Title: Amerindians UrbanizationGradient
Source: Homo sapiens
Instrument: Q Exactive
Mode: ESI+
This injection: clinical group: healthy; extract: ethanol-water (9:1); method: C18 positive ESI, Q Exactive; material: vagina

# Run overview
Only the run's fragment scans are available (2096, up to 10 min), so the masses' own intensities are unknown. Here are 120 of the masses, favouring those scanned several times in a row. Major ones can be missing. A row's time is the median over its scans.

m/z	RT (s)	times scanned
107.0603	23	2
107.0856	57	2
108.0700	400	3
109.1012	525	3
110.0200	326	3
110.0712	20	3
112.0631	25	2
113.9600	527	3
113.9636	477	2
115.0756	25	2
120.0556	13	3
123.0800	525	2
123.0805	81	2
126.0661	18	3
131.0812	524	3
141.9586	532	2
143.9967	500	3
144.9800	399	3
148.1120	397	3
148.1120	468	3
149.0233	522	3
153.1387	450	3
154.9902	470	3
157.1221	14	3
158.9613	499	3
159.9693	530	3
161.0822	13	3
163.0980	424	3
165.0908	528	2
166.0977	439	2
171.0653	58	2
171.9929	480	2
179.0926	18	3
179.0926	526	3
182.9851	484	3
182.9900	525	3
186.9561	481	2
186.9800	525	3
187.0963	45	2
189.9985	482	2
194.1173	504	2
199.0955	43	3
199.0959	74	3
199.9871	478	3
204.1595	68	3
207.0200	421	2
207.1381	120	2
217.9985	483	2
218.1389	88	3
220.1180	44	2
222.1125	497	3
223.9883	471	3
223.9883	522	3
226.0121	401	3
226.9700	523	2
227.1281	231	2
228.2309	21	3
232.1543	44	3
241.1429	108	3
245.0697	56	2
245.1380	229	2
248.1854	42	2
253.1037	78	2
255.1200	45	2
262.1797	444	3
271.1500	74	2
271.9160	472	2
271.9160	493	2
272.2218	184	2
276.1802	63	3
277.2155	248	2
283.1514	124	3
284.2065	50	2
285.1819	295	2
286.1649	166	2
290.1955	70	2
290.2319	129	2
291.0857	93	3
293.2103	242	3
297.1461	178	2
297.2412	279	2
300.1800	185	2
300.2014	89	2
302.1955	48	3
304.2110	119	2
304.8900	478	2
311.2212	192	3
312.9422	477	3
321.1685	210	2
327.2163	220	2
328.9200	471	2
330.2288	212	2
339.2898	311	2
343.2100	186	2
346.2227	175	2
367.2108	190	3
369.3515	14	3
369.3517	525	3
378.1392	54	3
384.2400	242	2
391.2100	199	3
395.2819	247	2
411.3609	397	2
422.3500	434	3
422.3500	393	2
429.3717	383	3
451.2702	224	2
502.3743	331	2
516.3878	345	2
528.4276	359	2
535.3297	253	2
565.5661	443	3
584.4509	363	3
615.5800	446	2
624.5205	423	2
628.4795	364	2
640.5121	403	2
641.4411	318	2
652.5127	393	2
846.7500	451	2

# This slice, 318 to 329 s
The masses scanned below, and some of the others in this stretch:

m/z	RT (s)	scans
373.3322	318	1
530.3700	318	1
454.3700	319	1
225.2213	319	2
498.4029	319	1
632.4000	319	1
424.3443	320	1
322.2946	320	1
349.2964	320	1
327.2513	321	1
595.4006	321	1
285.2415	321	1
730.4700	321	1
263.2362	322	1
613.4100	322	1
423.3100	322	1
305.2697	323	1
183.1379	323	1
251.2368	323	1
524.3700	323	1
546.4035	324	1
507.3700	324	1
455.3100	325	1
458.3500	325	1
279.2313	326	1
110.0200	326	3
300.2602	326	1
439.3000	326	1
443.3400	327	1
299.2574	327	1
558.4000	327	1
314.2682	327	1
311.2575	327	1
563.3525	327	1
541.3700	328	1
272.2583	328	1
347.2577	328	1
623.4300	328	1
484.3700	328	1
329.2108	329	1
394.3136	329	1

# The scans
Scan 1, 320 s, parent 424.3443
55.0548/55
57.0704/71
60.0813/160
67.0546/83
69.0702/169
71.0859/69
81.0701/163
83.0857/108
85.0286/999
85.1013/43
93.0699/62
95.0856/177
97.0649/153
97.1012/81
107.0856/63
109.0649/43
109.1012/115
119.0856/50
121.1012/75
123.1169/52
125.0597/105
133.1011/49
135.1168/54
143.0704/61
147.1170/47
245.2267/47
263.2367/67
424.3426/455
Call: Best ion formula, uncertain: C25H46NO4+. A better scan would help confirm this.

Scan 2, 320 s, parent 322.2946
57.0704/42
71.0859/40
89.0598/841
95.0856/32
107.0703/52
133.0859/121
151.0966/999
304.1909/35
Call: Assigned ions: 151.0966 C6H15O4+, 107.0703 C4H11O3+. [M+NH4]+ of C17H36O4; probably 2-[2-(2-undecoxyethoxy)ethoxy]ethanol, CCCCCCCCCCCOCCOCCOCCO or a near isomer. Class: Organooxygen compounds.

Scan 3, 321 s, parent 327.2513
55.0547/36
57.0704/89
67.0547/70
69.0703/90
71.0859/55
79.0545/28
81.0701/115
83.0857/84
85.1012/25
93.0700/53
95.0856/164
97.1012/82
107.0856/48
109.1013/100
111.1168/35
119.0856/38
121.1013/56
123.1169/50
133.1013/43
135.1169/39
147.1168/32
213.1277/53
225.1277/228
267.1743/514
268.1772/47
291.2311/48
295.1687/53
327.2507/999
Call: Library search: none. No formula scored well. By mass alone: 109.1013 C8H13+, 95.0856 C7H11+, 81.0701 C6H9+, 69.0703 C5H9+, 57.0704 C4H9+.

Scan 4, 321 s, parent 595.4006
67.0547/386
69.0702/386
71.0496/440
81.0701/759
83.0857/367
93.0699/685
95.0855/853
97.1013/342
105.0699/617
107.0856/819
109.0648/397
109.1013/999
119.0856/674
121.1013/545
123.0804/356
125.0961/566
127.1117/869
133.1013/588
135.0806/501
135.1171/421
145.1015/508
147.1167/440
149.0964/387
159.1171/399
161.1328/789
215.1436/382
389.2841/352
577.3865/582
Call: Assigned product ions: 127.1117 C8H15O+, 109.1013 C8H13+, 107.0856 C8H11+, 95.0855 C7H11+. Best ion formula, uncertain: C37H55O6+.

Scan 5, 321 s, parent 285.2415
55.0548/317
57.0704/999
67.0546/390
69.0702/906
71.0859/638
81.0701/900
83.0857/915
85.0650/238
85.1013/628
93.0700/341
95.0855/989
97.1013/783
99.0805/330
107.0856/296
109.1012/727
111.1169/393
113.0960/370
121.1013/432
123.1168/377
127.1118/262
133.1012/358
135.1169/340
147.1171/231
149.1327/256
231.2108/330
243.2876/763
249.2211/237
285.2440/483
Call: Peaks explained: 95.0855 C7H11+, 83.0857 C6H11+, 57.0704 C4H9+. The ion is C17H33O3+.

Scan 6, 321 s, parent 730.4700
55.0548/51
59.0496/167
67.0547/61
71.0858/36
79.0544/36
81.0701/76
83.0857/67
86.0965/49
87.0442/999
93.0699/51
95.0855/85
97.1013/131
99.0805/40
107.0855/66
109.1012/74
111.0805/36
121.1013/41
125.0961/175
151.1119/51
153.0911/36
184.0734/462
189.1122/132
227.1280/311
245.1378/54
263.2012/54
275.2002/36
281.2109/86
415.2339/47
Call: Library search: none. Formula candidates: C45H64NO7+, score 0.08. By mass alone: 97.1013 C7H13+, 95.0855 C7H11+, 87.0442 C4H7O2+, 81.0701 C6H9+, 59.0496 C3H7O+.

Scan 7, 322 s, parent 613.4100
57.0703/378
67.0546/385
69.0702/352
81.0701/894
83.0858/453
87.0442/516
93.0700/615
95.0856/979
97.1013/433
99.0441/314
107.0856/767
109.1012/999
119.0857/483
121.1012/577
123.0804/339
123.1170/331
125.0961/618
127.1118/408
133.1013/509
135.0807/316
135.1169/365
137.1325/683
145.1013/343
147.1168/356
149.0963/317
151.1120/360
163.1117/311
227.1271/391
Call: Best ion formula, uncertain: C37H57O7+. This ion alone may not settle the call.

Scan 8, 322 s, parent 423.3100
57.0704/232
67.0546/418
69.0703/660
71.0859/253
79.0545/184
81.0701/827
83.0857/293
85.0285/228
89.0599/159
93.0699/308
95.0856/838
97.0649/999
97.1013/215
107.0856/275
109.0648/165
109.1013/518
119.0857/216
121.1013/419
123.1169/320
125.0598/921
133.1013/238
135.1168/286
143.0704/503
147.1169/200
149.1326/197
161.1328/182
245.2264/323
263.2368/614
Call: Peaks explained: 125.0598 C7H9O2+, 97.0649 C6H9O+, 95.0856 C7H11+, 81.0701 C6H9+. The ion is C25H43O5+.

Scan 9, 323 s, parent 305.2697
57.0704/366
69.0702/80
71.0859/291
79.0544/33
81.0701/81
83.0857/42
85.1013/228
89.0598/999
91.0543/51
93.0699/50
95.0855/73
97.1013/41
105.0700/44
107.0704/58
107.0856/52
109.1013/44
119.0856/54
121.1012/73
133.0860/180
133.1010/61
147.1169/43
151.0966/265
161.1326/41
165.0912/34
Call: [M+H]+ of C17H36O4; a weak lead is 2-[2-(2-undecoxyethoxy)ethoxy]ethanol, CCCCCCCCCCCOCCOCCOCCO or something close to it. Class: Organooxygen compounds.

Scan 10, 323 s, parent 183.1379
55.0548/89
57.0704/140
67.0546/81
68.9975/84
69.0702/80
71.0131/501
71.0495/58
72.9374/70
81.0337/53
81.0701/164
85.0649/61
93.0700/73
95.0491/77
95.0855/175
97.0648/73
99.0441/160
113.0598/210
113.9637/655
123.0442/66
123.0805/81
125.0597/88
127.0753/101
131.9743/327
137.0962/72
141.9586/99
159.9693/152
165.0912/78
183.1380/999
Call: Peaks explained: 113.0598 C6H9O2+, 95.0855 C7H11+, 81.0701 C6H9+, 71.0131 C3H3O2+. C11H19O2+; most likely C11H18O2 as [M+H]+. No structure assigned.

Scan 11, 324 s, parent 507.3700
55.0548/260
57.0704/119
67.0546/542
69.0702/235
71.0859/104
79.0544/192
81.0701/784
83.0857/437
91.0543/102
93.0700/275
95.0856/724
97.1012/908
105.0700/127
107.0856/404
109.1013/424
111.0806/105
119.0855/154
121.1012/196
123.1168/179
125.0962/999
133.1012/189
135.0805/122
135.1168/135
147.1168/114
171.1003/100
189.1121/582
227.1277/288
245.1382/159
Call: Peaks explained: 189.1121 C9H17O4+, 97.1012 C7H13+, 95.0856 C7H11+, 81.0701 C6H9+. Best ion formula, uncertain: C30H51O6+.

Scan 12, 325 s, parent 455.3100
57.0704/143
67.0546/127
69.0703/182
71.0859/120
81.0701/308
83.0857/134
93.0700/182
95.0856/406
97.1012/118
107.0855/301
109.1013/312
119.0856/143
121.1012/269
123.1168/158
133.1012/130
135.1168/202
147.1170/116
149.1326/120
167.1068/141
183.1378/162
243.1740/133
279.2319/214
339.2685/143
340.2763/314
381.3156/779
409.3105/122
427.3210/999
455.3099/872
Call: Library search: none. No formula scored well. By mass alone: 135.1168 C10H15+, 109.1013 C8H13+, 107.0855 C8H11+, 95.0856 C7H11+, 81.0701 C6H9+.

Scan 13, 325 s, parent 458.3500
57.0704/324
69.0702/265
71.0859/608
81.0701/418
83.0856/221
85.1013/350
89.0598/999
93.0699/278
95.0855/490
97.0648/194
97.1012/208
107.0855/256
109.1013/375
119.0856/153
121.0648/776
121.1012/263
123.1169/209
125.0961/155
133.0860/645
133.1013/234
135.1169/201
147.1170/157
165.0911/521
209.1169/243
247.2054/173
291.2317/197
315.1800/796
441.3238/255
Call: Assigned ions: 315.1800 C16H27O6+, 165.0911 C10H13O2+, 121.0648 C8H9O+, 71.0859 C5H11+. C25H48NO6+; most likely C25H44O6 as [M+NH4]+. No structure assigned.
Candidates for C25H44O6 [M+NH4]+, with the chance of each: CCCCCCC(C)(C)c1ccc(OCCOCCOCCOCCOCCO)cc1, p=0.15 | CCCCCCCCCc1ccc(OCCOCCOCCOCCOCCO)cc1, p=0.12 | something else, p=0.73

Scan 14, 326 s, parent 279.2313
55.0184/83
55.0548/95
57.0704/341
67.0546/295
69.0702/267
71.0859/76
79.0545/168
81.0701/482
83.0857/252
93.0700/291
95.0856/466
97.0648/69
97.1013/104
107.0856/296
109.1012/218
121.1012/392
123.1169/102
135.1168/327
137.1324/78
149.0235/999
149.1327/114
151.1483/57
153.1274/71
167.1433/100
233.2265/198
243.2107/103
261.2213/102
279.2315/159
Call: Fragments: 95.0856 C7H11+, 81.0701 C6H9+. The ion is C18H31O2+. Class: Fatty Acyls. May be an in-source fragment.

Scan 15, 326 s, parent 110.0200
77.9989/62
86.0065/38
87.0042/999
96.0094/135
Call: Reads as inorganic or metal-containing ion. A better scan would help confirm this.

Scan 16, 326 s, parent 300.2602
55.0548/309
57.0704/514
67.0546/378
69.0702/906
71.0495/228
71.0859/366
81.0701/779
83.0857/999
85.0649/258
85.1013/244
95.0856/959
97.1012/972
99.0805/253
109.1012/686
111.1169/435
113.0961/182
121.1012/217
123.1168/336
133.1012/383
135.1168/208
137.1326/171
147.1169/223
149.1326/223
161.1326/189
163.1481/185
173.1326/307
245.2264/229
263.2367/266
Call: Best ion formula, uncertain: C18H35O3+. What was isolated is the M+1 isotope of that ion.

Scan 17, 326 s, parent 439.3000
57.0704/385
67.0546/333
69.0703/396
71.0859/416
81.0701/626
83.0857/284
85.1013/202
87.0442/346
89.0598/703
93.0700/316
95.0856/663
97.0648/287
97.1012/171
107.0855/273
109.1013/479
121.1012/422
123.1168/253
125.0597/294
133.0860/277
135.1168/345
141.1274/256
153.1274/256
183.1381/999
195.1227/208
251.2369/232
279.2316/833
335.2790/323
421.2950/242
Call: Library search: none. Formula candidates: C20H43N2O8+, score 0.13. By mass alone: 109.1013 C8H13+, 95.0856 C7H11+, 89.0598 C4H9O2+, 81.0701 C6H9+, 71.0859 C5H11+. Often a marker: 89.0598 (polyethylene glycol unit); isomers are possible.

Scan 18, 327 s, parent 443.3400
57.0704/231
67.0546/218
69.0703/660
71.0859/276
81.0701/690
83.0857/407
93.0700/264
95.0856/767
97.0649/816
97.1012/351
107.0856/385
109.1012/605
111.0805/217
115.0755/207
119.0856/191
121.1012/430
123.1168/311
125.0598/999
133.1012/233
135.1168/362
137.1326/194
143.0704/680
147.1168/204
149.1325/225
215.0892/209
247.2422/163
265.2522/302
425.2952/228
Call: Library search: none. Formula candidates: C24H48N2O3P+, score 0.09. By mass alone: 143.0704 C7H11O3+, 125.0598 C7H9O2+, 97.0649 C6H9O+, 95.0856 C7H11+, 81.0701 C6H9+.

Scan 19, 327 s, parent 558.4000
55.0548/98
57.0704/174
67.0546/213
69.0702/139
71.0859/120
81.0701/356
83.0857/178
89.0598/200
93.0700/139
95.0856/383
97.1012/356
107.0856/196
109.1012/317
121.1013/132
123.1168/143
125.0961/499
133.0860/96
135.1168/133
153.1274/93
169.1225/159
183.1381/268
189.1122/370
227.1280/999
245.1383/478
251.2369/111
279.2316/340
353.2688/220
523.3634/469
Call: Peaks explained: 245.1383 C12H21O5+, 227.1280 C12H19O4+. Best ion formula, uncertain: C30H56NO8+.

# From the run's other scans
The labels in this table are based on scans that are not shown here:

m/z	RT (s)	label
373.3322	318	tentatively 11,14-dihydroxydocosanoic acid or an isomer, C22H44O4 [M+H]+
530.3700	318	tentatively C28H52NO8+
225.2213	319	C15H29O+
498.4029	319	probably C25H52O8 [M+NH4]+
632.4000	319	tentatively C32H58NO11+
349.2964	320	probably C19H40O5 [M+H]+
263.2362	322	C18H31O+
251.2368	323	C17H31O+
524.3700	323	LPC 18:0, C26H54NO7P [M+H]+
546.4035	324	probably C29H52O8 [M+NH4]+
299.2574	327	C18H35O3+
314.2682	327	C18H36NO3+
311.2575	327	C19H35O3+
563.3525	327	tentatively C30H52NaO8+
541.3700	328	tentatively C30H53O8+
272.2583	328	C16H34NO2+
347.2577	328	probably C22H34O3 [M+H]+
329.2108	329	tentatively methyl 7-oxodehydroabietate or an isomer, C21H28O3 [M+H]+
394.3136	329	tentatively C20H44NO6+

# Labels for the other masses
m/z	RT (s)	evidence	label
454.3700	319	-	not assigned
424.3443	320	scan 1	tentatively C25H46NO4+
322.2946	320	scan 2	likely 2-[2-(2-undecoxyethoxy)ethoxy]ethanol or an isomer, C17H36O4 [M+NH4]+, usually a lab contaminant
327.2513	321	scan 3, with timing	probably [M+Na]+ of the molecule that gives 305.2697 (tentatively 2-[2-(2-undecoxyethoxy)ethoxy]ethanol or an isomer), usually a lab contaminant
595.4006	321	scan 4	tentatively C37H55O6+
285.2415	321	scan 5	C17H33O3+
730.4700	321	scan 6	not assigned
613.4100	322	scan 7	tentatively C37H57O7+
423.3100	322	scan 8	C25H43O5+
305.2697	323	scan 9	tentatively 2-[2-(2-undecoxyethoxy)ethoxy]ethanol or an isomer, C17H36O4 [M+H]+, usually a lab contaminant
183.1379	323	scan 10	probably C11H18O2 [M+H]+
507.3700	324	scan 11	tentatively C30H51O6+
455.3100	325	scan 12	not assigned
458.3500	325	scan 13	probably C25H44O6 [M+NH4]+
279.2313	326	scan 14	C18H31O2+
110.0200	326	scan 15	probably an inorganic or metal-containing ion
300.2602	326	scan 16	perhaps an isotope peak of C18H35O3+
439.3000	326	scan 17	not assigned
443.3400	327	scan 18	not assigned
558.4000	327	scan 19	tentatively C30H56NO8+
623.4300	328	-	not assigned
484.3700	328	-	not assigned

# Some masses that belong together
- At 323 s, 2 masses probably come from one molecule, tentatively 2-[2-(2-undecoxyethoxy)ethoxy]ethanol or an isomer (C17H36O4), usually a lab contaminant: 305.2697 [M+H]+ and 327.2513 [M+Na]+.